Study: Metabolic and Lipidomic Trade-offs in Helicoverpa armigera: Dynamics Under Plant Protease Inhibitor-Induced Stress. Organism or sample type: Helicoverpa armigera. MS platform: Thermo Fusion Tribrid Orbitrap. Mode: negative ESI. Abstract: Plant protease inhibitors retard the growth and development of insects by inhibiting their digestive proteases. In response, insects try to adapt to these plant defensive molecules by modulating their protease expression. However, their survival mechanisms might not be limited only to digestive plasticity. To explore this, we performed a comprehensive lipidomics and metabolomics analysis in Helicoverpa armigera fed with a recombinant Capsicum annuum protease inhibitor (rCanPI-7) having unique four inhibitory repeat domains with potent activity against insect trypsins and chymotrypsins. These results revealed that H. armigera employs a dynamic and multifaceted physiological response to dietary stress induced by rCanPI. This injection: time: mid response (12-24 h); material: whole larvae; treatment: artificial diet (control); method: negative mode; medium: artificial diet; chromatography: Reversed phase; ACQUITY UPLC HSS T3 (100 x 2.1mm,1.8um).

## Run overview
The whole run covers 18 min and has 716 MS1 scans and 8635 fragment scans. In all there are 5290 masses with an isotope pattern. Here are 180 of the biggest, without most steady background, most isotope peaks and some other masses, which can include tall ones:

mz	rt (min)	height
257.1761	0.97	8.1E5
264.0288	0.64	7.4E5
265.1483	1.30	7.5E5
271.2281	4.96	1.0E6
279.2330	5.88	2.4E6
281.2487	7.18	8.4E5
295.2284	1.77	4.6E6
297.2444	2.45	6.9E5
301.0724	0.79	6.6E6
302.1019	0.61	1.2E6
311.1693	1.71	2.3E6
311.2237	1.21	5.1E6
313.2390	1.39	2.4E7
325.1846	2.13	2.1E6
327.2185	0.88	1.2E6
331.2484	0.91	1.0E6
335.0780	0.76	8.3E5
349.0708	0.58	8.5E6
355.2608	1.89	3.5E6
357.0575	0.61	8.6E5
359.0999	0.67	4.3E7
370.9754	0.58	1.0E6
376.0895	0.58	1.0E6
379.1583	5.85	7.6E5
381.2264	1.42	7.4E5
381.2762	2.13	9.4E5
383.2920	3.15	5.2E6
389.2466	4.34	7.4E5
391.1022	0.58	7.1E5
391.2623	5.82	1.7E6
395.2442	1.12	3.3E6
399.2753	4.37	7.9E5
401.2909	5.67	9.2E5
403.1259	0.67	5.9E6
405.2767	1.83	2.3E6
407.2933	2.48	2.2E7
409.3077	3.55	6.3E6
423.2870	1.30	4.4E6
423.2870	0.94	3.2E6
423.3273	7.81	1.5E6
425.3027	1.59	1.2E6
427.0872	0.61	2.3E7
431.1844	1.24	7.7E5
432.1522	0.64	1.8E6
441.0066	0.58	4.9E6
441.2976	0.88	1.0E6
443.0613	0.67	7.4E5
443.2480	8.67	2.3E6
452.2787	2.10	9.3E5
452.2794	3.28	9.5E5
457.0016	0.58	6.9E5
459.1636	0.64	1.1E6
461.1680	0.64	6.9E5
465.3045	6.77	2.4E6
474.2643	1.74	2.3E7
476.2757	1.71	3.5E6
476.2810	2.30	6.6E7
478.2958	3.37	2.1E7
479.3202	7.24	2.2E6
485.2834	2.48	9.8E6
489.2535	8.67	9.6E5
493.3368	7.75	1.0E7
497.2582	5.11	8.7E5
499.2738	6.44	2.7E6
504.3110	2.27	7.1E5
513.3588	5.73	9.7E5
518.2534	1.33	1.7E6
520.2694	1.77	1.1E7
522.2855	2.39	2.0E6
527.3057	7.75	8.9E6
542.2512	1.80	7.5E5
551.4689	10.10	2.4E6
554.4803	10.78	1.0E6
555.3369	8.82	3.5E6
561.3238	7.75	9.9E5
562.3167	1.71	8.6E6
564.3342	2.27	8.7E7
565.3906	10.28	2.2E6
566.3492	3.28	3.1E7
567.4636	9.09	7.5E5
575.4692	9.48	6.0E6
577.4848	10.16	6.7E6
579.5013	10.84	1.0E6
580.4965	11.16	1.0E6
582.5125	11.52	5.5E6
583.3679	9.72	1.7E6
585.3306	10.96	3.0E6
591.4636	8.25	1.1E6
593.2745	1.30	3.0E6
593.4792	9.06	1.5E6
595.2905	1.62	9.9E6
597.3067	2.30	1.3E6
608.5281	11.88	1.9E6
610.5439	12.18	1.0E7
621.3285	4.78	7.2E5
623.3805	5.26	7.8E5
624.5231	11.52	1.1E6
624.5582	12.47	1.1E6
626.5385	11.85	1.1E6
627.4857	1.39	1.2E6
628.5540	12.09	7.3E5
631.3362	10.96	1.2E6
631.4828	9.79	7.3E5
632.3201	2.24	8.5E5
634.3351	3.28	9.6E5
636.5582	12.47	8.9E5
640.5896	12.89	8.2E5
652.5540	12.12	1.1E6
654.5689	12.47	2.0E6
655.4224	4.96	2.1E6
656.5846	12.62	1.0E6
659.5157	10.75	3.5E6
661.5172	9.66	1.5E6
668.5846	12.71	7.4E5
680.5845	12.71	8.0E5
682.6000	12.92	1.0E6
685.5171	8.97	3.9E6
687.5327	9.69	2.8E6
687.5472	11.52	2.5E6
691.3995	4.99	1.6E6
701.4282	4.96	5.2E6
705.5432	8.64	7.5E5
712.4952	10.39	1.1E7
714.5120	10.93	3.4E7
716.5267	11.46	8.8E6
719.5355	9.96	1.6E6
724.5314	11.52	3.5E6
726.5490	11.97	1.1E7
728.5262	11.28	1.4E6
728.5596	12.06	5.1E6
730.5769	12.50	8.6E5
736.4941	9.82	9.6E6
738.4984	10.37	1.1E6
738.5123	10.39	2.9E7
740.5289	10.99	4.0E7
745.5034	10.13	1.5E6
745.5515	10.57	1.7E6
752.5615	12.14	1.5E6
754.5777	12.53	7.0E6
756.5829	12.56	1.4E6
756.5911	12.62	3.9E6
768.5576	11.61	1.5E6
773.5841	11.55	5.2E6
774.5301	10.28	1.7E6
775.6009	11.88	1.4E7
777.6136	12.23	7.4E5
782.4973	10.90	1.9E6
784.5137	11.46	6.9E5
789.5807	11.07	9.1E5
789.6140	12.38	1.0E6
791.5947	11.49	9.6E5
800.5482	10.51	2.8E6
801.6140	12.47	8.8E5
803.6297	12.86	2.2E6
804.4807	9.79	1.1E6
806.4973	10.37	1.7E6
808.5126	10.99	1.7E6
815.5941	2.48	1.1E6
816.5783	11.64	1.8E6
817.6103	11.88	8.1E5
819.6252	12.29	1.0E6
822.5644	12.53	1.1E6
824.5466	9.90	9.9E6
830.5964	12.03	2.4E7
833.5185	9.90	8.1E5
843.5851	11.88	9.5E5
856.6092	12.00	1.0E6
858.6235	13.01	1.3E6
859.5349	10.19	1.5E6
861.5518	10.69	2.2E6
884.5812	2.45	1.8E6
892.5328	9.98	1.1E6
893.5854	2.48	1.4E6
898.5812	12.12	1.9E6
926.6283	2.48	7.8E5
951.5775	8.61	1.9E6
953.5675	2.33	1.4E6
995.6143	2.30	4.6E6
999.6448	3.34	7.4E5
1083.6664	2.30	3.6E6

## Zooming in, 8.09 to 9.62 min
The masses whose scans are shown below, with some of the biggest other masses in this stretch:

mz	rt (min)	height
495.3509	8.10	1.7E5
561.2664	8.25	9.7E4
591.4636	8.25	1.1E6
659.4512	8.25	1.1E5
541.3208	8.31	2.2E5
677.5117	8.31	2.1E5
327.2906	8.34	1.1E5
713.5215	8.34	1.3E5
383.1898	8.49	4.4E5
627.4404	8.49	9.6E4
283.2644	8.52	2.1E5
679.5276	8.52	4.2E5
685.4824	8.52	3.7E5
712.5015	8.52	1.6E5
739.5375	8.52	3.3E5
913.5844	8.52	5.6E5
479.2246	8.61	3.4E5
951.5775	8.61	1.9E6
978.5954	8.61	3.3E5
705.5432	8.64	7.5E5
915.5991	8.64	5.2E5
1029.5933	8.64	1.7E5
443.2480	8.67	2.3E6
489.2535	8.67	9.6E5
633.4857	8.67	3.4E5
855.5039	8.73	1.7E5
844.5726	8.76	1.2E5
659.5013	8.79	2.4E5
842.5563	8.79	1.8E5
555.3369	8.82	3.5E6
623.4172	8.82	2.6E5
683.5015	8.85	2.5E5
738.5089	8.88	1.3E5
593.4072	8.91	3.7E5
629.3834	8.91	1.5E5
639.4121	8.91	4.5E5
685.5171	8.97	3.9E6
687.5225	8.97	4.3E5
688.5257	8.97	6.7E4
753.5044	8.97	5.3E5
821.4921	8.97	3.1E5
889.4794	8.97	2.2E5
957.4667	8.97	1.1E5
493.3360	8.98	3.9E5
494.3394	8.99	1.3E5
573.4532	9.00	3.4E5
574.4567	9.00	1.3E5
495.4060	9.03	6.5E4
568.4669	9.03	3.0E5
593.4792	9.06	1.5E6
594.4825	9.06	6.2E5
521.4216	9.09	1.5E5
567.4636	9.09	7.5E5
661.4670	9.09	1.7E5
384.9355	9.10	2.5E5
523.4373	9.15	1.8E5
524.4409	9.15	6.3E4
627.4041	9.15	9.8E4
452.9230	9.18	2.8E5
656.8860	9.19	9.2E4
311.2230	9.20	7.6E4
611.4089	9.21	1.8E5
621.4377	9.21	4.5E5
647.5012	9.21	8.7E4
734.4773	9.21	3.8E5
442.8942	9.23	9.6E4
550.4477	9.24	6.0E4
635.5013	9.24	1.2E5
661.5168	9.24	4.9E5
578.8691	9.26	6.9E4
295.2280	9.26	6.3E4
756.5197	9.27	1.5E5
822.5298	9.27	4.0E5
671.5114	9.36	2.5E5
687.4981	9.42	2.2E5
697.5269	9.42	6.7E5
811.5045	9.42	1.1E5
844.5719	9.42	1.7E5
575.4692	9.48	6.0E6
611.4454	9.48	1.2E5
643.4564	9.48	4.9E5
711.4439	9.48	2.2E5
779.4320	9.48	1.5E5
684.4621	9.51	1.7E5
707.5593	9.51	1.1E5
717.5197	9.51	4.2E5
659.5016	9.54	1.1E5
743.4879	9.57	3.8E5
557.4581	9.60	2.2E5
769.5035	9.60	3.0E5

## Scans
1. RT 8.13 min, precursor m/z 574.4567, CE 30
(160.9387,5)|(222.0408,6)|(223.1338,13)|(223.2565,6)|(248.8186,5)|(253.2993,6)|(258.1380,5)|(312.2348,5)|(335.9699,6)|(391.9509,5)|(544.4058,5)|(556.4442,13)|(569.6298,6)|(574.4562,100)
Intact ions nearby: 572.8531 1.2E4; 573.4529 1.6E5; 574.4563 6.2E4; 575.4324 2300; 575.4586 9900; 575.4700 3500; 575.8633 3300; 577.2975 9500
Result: Neutral losses: H2O to 556.4442. Ion formula C36H61O5-; adduct and structure open. The selected precursor is its M+1 isotope peak.

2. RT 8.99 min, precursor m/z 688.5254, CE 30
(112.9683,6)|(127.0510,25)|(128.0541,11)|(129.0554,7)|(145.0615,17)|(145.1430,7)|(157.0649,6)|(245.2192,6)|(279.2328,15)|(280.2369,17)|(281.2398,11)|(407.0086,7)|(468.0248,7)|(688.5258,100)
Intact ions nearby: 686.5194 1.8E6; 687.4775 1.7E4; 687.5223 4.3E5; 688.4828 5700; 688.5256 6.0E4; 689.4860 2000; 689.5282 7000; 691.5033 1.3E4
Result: No confident formula. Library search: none.

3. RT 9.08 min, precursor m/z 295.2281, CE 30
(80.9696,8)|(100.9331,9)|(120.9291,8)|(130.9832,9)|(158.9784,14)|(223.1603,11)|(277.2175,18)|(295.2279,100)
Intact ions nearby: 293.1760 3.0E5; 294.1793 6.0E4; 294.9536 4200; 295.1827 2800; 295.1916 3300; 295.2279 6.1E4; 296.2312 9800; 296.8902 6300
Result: Neutral losses: H2O to 277.2175. Ion formula C18H31O3-; adduct and structure open. Possibly formed in the source.

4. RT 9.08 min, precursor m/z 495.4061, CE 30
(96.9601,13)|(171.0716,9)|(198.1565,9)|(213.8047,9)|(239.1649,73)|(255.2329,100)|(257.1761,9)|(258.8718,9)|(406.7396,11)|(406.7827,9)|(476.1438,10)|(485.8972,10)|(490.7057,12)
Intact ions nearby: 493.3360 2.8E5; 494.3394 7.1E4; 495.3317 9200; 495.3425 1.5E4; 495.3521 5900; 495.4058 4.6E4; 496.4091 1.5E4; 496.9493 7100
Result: Assigned product ions: 255.2329 C16H31O2-, 239.1649 C14H23O3-. Ion formula C30H55O5-; adduct and structure open. Estimated probability 0.90.

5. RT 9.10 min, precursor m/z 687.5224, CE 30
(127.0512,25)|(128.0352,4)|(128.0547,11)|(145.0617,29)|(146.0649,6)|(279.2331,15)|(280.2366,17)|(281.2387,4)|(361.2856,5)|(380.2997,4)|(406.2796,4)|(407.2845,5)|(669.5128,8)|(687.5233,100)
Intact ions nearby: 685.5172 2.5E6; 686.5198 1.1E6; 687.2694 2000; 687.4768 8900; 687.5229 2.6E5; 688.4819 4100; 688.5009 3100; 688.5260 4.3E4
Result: Neutral losses: H2O to 669.5128. Tentative composition C41H69N2O6-. The selected precursor is its M+2 isotope peak. Estimated probability 0.73.

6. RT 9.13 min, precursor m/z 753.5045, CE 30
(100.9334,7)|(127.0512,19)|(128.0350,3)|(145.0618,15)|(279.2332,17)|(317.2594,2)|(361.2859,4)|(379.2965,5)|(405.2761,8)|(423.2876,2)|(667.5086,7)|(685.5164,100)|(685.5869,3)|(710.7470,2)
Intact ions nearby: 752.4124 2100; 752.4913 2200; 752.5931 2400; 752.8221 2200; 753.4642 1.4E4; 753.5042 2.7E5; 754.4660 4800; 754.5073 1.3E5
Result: Ion C42H70N2NaO8-, likely [M-H+HCOONa]- of C41H70N2O6; structure open. Estimated probability 0.85. Class: Carboxylic acids and derivatives. This ion alone may not settle the call.

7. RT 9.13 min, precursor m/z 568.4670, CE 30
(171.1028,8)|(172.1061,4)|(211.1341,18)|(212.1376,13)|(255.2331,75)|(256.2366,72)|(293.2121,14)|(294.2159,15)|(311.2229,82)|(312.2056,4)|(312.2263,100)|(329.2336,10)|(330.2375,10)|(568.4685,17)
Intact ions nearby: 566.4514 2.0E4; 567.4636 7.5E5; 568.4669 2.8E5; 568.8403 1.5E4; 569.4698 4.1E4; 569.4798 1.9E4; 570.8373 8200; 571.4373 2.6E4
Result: Ion formula C34H63O6-; adduct and structure open. The selected precursor is its M+1 isotope peak.

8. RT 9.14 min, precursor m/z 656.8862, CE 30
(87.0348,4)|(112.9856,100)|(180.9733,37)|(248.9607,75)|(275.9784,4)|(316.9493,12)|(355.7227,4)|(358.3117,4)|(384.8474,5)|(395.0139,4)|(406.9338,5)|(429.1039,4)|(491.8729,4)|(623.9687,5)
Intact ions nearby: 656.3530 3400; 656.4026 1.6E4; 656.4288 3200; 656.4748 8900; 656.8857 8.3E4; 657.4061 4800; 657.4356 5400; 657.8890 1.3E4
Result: Reads as inorganic or metal-containing ion. Estimated probability 0.80.

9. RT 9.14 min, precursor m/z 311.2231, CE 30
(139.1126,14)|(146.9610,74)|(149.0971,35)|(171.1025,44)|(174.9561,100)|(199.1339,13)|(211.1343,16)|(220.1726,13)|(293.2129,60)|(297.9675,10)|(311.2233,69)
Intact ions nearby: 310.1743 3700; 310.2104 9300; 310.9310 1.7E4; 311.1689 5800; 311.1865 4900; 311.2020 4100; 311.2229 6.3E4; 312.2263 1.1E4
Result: Neutral losses: H2O to 293.2129. Fragments: 293.2129 C18H29O3-, 211.1343 C12H19O3-, 199.1339 C11H19O3-, 171.1025 C9H15O3-, 149.0971 C10H13O-, 139.1126 C9H15O-. Tentative composition C18H31O4-.

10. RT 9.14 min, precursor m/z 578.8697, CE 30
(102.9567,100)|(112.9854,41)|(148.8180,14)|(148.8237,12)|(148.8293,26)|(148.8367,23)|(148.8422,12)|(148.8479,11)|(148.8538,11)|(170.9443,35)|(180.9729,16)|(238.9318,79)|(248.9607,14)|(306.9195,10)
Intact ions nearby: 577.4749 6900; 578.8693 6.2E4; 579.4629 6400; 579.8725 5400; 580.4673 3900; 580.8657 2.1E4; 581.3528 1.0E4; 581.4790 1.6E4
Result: Reads as inorganic or metal-containing ion. Estimated probability 0.80.

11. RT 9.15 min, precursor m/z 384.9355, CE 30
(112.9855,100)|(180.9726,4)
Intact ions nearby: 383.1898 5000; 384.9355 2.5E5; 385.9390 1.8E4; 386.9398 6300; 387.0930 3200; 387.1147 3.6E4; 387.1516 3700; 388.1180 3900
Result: Probably not a sample metabolite as such: salt cluster ion, C6O6F9Na2-. Estimated probability 0.96.

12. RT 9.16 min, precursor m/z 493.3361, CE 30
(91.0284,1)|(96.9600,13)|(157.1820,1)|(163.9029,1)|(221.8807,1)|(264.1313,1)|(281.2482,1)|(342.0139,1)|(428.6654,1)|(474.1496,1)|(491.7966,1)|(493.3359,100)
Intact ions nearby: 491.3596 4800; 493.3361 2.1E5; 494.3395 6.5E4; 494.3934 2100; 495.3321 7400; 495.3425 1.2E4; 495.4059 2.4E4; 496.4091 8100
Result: Peaks explained: 281.2482 C18H33O2-, 96.9600 HO4S-. [M-H]- of C29H50O4S; probably beta-Sitosteryl sulfate, CCC(CCC(C)C1CCC2C3CC=C4CC(OS(=O)(=O)O)CCC4(C)C3CCC12C)C(C)C or a near isomer. Estimated probability 0.74. Class: Steroids and steroid derivatives.
Structure candidates for C29H50O4S [M-H]-, most likely first: beta-Sitosteryl sulfate, CCC(CCC(C)C1CCC2C3CC=C4CC(OS(=O)(=O)O)CCC4(C)C3CCC12C)C(C)C: 0.35; CCC(CCC(C)C1CCC2C3=CCC4CC(OS(=O)(=O)O)CCC4(C)C3CCC21C)C(C)C: 0.14; CC(C)CCCC(C)C1CCC2(C)C3CC=C4CC(OS(=O)(=O)O)CCC4(C)C3(C)CCC12C: 0.08; CCC(CCC(C)C1CCC2C3C=CC4CC(OS(=O)(=O)O)CCC4(C)C3CCC12C)C(C)C: 0.06; other: 0.37

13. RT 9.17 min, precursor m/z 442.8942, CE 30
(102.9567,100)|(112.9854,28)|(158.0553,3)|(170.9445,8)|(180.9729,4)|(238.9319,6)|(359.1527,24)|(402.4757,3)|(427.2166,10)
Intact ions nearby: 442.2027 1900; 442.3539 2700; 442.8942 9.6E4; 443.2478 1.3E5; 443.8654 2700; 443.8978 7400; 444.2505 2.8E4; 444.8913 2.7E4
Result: Reads as inorganic or metal-containing ion. Estimated probability 0.80. The spectrum may be mixed.

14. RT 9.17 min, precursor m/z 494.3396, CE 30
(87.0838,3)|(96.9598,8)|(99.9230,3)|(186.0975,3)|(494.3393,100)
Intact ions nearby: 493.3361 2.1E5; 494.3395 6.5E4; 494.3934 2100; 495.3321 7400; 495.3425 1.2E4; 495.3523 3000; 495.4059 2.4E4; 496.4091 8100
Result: Tentative composition C29H49O4S-. The selected precursor is its M+1 isotope peak.

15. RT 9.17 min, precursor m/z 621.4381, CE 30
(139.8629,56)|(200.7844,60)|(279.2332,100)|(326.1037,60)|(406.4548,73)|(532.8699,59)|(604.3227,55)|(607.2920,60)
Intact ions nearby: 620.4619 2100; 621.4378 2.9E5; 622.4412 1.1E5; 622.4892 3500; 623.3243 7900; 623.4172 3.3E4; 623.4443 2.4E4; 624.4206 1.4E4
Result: [M+HCOO]- of C35H60O6; a weak lead is Daucosterol, CCC(CCC(C)C1CCC2C3CC=C4CC(OC5OC(CO)C(O)C(O)C5O)CCC4(C)C3CCC12C)C(C)C or something close to it.

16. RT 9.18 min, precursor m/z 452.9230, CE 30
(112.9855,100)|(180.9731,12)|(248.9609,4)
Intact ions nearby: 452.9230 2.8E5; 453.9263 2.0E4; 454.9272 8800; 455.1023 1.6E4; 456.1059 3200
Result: Probably not a sample metabolite as such: salt cluster ion, C7H7O14Na6-. Estimated probability 0.96.

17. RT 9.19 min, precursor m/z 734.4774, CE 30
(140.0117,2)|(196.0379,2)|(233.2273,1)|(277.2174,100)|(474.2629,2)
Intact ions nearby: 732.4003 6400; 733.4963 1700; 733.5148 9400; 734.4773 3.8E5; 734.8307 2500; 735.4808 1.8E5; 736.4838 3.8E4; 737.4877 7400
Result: [M-H]- of PE 18:3_18:3, C41H70NO8P (rule-based lipid annotation).

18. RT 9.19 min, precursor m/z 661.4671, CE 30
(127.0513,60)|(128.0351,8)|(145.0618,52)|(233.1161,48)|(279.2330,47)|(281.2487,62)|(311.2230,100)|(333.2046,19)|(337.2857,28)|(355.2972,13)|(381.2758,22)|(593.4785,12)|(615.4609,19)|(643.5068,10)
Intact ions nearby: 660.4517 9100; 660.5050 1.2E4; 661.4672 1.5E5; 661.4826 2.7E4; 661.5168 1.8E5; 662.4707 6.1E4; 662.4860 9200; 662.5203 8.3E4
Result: Ion formula C37H66NaO8-; adduct and structure open. Estimated probability 0.98. Class: Fatty Acyls. This ion alone may not settle the call.

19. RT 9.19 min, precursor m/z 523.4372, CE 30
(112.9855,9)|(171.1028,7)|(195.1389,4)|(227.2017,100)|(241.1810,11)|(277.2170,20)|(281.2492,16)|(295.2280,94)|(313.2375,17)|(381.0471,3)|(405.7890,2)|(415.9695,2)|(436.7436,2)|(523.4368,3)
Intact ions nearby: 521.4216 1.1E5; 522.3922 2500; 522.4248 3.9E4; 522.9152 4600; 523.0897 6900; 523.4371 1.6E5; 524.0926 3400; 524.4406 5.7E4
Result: Tentative composition C32H59O5-. Estimated probability 0.89.

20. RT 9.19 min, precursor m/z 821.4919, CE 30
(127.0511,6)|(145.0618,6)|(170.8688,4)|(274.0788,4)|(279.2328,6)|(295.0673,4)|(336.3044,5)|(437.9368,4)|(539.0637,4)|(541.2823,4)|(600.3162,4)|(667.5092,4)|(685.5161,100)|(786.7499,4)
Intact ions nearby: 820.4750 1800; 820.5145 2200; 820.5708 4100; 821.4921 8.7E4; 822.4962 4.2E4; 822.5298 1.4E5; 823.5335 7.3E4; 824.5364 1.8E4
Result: No confident formula. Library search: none.

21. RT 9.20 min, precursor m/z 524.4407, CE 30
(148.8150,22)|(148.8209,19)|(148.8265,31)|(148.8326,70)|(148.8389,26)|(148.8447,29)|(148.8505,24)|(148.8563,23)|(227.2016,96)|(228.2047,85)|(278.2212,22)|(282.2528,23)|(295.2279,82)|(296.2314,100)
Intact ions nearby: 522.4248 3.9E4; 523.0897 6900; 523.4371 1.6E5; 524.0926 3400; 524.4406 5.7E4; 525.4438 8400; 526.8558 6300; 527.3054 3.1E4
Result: Tentative composition C32H59O5-. The selected precursor is its M+1 isotope peak.

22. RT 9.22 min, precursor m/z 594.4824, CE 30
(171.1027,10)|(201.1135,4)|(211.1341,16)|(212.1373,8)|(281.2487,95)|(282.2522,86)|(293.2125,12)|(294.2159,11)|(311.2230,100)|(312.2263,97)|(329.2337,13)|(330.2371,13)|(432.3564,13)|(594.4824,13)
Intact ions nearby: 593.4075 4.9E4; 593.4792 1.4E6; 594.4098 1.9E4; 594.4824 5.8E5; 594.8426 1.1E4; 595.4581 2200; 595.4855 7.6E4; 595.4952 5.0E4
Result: Ion formula C36H65O6-; adduct and structure open. Estimated probability 0.97. Class: Fatty Acyls. The selected precursor is its M+1 isotope peak.

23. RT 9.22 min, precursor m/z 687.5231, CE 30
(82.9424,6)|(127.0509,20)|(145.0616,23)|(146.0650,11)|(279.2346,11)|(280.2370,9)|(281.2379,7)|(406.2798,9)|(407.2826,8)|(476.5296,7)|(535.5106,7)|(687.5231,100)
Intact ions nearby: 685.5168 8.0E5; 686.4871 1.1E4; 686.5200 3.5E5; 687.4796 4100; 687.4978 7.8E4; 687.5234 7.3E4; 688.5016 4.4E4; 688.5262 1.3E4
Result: Tentative composition C41H69N2O6-. The selected precursor is its M+2 isotope peak. The spectrum may be mixed.

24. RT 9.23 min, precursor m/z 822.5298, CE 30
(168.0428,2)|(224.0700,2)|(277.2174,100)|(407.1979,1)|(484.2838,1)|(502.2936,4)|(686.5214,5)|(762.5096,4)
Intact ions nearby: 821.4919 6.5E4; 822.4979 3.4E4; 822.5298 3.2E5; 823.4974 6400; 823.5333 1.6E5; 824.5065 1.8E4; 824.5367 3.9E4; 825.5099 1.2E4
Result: Fragments are those of a phosphatidylcholine. Mass fits PC 18:3_18:3, C44H76NO8P, as [M+HCOO]-.

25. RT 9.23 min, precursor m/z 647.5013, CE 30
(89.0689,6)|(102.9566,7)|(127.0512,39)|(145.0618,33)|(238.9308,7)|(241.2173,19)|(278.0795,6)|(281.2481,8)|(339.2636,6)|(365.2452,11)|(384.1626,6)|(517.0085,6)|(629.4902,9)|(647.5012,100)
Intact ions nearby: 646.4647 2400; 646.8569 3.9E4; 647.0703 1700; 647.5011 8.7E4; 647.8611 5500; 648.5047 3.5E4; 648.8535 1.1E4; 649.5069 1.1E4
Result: Peaks explained: 629.4902 C38H65N2O5-, 365.2452 C20H33N2O4-, 281.2481 C18H33O2-, 241.2173 C15H29O2-, 145.0618 C5H9N2O3-, 127.0512 C5H7N2O2-. Formula only (level 4): C38H68N2O6, [M-H]-.

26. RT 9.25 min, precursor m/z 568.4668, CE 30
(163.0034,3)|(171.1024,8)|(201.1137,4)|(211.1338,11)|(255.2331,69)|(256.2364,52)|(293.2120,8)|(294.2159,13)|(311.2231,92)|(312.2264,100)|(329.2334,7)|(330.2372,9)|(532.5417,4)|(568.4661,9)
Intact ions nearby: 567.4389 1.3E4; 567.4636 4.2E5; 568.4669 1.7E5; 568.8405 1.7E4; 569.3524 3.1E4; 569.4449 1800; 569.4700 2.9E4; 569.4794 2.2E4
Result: Ion formula C34H63O6-; adduct and structure open. The selected precursor is its M+1 isotope peak. Estimated probability 0.97.

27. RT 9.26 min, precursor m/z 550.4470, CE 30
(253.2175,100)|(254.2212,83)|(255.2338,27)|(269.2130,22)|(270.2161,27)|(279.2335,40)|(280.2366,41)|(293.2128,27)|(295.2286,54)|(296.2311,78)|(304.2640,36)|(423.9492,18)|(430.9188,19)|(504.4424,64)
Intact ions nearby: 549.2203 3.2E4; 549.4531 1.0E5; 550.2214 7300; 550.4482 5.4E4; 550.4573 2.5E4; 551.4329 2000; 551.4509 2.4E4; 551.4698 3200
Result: Neutral losses: CH2O2 to 504.4424. Assigned product ions: 504.4424 C32H58NO3-, 304.2640 C20H34NO-, 295.2286 C18H31O3-, 279.2335 C18H31O2-, 255.2338 C16H31O2-, 253.2175 C16H29O2-. Tentative composition C33H60NO5-. Estimated probability 0.51.

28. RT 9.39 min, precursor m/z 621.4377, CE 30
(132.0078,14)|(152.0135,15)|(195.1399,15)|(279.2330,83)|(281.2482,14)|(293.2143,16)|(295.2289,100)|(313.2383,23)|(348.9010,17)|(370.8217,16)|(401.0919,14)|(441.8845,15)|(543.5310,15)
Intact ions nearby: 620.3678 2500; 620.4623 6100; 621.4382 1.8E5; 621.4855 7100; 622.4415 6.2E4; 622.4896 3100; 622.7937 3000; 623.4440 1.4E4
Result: Assigned product ions: 313.2383 C18H33O4-, 295.2289 C18H31O3-, 281.2482 C18H33O2-, 279.2330 C18H31O2-, 195.1399 C12H19O2-. Ion formula C36H61O8-; adduct and structure open. Estimated probability 0.94.
Structure candidates for C35H60O6 [M+HCOO]-, most likely first: Daucosterol, CCC(CCC(C)C1CCC2C3CC=C4CC(OC5OC(CO)C(O)C(O)C5O)CCC4(C)C3CCC12C)C(C)C: 0.13; other: 0.87

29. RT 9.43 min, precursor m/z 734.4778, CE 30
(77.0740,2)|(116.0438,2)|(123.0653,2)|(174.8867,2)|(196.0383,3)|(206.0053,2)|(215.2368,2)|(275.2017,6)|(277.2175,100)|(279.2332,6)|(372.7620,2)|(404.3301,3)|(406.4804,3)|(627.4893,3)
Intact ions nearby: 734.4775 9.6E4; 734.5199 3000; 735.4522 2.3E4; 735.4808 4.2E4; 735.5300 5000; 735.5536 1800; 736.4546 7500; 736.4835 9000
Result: Fragments: 279.2332 C18H31O2-, 277.2175 C18H29O2-, 275.2017 C18H27O2-. Lipid: PE 18:3_18:3 (C41H70NO8P, [M-H]-).

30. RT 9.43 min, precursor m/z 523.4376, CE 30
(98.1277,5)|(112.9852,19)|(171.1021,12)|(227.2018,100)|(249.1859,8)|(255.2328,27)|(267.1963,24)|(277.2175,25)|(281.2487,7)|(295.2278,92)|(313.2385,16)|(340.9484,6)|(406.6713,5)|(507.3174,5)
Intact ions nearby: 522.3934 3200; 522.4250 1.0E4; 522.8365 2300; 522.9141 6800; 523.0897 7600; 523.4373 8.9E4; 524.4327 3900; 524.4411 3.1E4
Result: Assigned product ions: 295.2278 C18H31O3-, 255.2328 C16H31O2-, 227.2018 C14H27O2-. Tentative composition C32H59O5-. Estimated probability 0.89.

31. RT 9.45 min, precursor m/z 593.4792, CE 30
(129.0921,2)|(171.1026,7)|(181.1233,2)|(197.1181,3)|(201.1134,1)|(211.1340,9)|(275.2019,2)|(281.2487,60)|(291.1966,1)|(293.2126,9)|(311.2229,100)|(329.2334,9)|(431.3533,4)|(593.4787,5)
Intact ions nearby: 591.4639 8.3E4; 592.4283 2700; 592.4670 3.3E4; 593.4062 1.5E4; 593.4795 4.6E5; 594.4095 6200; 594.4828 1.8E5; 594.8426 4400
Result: Fragment formulas: 311.2229 C18H31O4-, 281.2487 C18H33O2-. Ion formula C36H65O6-; adduct and structure open. Estimated probability 1.00. Class: Fatty Acyls.

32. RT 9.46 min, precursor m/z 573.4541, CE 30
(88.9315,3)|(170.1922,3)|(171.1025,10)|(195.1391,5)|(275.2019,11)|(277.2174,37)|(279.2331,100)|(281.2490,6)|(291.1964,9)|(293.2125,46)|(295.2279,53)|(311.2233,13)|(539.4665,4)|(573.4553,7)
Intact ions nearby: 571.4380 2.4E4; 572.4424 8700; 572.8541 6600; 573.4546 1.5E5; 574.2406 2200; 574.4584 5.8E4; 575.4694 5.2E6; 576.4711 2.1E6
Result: Fragments: 295.2279 C18H31O3-, 293.2125 C18H29O3-, 279.2331 C18H31O2-, 277.2174 C18H29O2-. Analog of *OC(C=CCCCCCC)CCCCCCC(=O)O with * = one 18:2 acyl chain; mass difference +42.0106, +C2H2O. Likely C36H62O5, observed as [M-H]-. The link is tentative.

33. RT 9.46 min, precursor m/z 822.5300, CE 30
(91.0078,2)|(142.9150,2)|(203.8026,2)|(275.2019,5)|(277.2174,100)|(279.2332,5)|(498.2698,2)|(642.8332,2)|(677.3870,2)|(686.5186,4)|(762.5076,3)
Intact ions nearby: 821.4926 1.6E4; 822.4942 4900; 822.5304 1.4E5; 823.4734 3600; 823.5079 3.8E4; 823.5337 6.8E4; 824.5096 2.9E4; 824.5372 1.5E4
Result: Fragment formulas: 279.2332 C18H31O2-, 277.2174 C18H29O2-. phosphatidylcholine; PC 18:3_18:3; C44H76NO8P; [M+HCOO]-. Chain lengths come from the fragments; sn-positions and double-bond positions are open.

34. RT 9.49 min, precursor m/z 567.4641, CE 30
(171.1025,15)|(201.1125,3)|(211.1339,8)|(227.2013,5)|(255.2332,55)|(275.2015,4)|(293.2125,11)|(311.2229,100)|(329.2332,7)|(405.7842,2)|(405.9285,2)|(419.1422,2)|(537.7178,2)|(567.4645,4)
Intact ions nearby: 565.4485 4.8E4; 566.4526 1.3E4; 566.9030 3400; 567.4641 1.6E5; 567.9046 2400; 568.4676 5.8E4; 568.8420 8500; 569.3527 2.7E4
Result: Assigned ions: 311.2229 C18H31O4-, 255.2332 C16H31O2-, 171.1025 C9H15O3-. Ion formula C34H63O6-; adduct and structure open. Estimated probability 0.99. Class: Fatty Acyls.

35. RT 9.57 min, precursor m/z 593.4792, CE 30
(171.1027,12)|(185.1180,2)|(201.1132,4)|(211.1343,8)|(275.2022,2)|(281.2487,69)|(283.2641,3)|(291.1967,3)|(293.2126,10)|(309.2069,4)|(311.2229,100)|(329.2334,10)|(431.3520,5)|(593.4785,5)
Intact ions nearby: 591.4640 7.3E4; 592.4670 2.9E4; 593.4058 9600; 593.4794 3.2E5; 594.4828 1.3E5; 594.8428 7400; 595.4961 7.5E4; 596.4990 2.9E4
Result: Fragment formulas: 311.2229 C18H31O4-, 281.2487 C18H33O2-, 171.1027 C9H15O3-. Ion formula C36H65O6-; adduct and structure open. Estimated probability 1.00. Class: Fatty Acyls.

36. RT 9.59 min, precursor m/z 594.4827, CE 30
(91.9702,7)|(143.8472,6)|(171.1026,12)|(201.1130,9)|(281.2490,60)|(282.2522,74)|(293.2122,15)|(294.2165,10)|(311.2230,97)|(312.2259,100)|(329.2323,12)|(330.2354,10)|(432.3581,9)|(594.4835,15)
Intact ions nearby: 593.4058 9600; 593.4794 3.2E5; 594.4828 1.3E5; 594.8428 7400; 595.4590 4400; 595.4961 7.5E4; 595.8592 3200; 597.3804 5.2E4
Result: Ion formula C36H65O6-; adduct and structure open. Estimated probability 0.95. Class: Fatty Acyls. The selected precursor is its M+1 isotope peak.

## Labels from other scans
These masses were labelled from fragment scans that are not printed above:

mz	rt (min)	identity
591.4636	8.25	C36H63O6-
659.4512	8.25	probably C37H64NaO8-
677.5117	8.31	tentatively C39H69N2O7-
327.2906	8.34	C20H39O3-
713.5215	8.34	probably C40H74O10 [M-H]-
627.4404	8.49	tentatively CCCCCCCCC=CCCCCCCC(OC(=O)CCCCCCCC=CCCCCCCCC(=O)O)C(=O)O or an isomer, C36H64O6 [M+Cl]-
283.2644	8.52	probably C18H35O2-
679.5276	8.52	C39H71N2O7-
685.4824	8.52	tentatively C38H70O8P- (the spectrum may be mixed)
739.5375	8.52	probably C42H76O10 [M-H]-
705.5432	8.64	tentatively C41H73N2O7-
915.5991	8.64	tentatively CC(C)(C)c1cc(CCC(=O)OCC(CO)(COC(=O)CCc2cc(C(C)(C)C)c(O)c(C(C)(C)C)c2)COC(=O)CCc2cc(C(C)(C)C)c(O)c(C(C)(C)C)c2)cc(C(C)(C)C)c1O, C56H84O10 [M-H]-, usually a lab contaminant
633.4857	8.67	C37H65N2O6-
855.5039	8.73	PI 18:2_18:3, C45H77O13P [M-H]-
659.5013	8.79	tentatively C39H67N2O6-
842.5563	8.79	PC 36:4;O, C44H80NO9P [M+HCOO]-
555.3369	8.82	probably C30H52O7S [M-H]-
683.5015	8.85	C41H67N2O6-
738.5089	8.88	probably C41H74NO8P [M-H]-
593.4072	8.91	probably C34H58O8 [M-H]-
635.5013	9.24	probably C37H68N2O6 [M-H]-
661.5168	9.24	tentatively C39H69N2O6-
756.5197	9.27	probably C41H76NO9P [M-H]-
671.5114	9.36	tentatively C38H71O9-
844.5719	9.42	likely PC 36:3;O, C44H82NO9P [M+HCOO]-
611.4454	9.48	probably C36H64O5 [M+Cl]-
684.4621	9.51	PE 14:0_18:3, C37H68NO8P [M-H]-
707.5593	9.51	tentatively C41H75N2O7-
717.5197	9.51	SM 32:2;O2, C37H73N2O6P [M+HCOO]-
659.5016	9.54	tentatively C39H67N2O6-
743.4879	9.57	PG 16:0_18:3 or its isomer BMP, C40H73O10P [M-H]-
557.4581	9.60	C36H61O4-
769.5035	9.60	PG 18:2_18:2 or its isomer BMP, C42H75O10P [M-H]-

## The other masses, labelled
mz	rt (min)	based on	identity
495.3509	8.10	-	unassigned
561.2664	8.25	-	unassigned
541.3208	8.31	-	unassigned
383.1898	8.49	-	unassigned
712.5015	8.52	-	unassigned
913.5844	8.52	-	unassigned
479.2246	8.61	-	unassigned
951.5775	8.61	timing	probably [M+Cl]- of the molecule that gives 915.5991 (C56H84O10), usually a lab contaminant
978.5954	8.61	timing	probably [M+NO3]- of the molecule that gives 915.5991 (C56H84O10), usually a lab contaminant
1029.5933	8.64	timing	probably [M+CF3COO]- of the molecule that gives 915.5991 (C56H84O10), usually a lab contaminant
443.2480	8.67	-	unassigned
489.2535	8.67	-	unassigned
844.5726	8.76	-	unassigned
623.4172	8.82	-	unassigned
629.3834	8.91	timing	probably [M+Cl]- of the molecule that gives 593.4072 (C34H58O8)
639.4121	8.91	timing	probably [M+HCOO]- of the molecule that gives 593.4072 (C34H58O8)
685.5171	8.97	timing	probably [M-H]- of the molecule that gives 753.5044 (C41H70N2O6)
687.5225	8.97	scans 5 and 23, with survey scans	probably an isotope peak of 685.5171
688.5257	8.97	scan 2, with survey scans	probably an isotope peak of 685.5171
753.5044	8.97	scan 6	probably C41H70N2O6 [M-H+HCOONa]-
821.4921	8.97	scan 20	unassigned
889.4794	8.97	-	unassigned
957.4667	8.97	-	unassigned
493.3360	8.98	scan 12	likely beta-Sitosteryl sulfate or an isomer, C29H50O4S [M-H]-
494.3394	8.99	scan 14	perhaps an isotope peak of C29H49O4S-
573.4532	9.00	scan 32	probably C36H62O5 [M-H]-
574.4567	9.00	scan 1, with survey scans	probably an isotope peak of 573.4532
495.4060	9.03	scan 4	C30H55O5-
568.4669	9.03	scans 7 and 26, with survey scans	probably an isotope peak of 567.4636
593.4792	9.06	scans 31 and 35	C36H65O6-
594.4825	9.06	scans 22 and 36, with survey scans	probably an isotope peak of 593.4792
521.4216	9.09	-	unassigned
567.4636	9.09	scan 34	C34H63O6-
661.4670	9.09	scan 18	probably C37H66NaO8-
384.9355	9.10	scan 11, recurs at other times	probably a salt cluster ion (perhaps background, or a peak's tail)
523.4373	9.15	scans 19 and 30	tentatively C32H59O5-
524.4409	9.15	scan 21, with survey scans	probably an isotope peak of 523.4373
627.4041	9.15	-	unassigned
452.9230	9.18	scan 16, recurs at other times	probably a salt cluster ion (perhaps background, or a peak's tail)
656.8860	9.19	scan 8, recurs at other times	probably an inorganic or metal-containing ion (perhaps background, or a peak's tail)
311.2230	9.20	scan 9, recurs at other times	tentatively C18H31O4- (perhaps background, or a peak's tail)
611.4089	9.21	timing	probably [M+Cl]- of the molecule that gives 621.4377 (tentatively Daucosterol or an isomer)
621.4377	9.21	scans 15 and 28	tentatively Daucosterol or an isomer, C35H60O6 [M+HCOO]-
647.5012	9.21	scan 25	probably C38H68N2O6 [M-H]-
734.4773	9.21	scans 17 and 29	PE 18:3_18:3, C41H70NO8P [M-H]-
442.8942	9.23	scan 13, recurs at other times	probably an inorganic or metal-containing ion (perhaps background, or a peak's tail)
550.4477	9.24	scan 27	tentatively C33H60NO5-
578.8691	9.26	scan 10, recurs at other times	probably an inorganic or metal-containing ion (perhaps background, or a peak's tail)
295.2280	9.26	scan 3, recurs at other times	probably C18H31O3- (perhaps background, or a peak's tail)
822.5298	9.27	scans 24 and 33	PC 18:3_18:3, C44H76NO8P [M+HCOO]-
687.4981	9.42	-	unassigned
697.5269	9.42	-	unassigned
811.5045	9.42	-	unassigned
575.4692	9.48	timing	probably [M-H]- of the molecule that gives 611.4454 (C36H64O5)
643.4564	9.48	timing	probably [M-H+HCOONa]- of the molecule that gives 611.4454 (C36H64O5)
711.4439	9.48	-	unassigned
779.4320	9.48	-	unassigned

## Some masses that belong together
- At 8.64 min, 4 masses probably come from one molecule, tentatively CC(C)(C)c1cc(CCC(=O)OCC(CO)(COC(=O)CCc2cc(C(C)(C)C)c(O)c(C(C)(C)C)c2)COC(=O)CCc2cc(C(C)(C)C)c(O)c(C(C)(C)C)c2)cc(C(C)(C)C)c1O (C56H84O10), usually a lab contaminant: 915.5991 [M-H]-, 951.5775 [M+Cl]-, 978.5954 [M+NO3]- and 1029.5933 [M+CF3COO]-.
- At 8.91 min, 3 masses probably come from one molecule, C34H58O8: 593.4072 [M-H]-, 639.4121 [M+HCOO]- and 629.3834 [M+Cl]-.
- At 8.97 min, 2 masses probably come from one molecule, C41H70N2O6: 753.5044 [M-H+HCOONa]- and 685.5171 [M-H]-.
- At 9.21 min, 2 masses probably come from one molecule, tentatively Daucosterol or an isomer (C35H60O6): 621.4377 [M+HCOO]- and 611.4089 [M+Cl]-.
- At 9.48 min, 3 masses probably come from one molecule, C36H64O5: 611.4454 [M+Cl]-, 575.4692 [M-H]- and 643.4564 [M-H+HCOONa]-.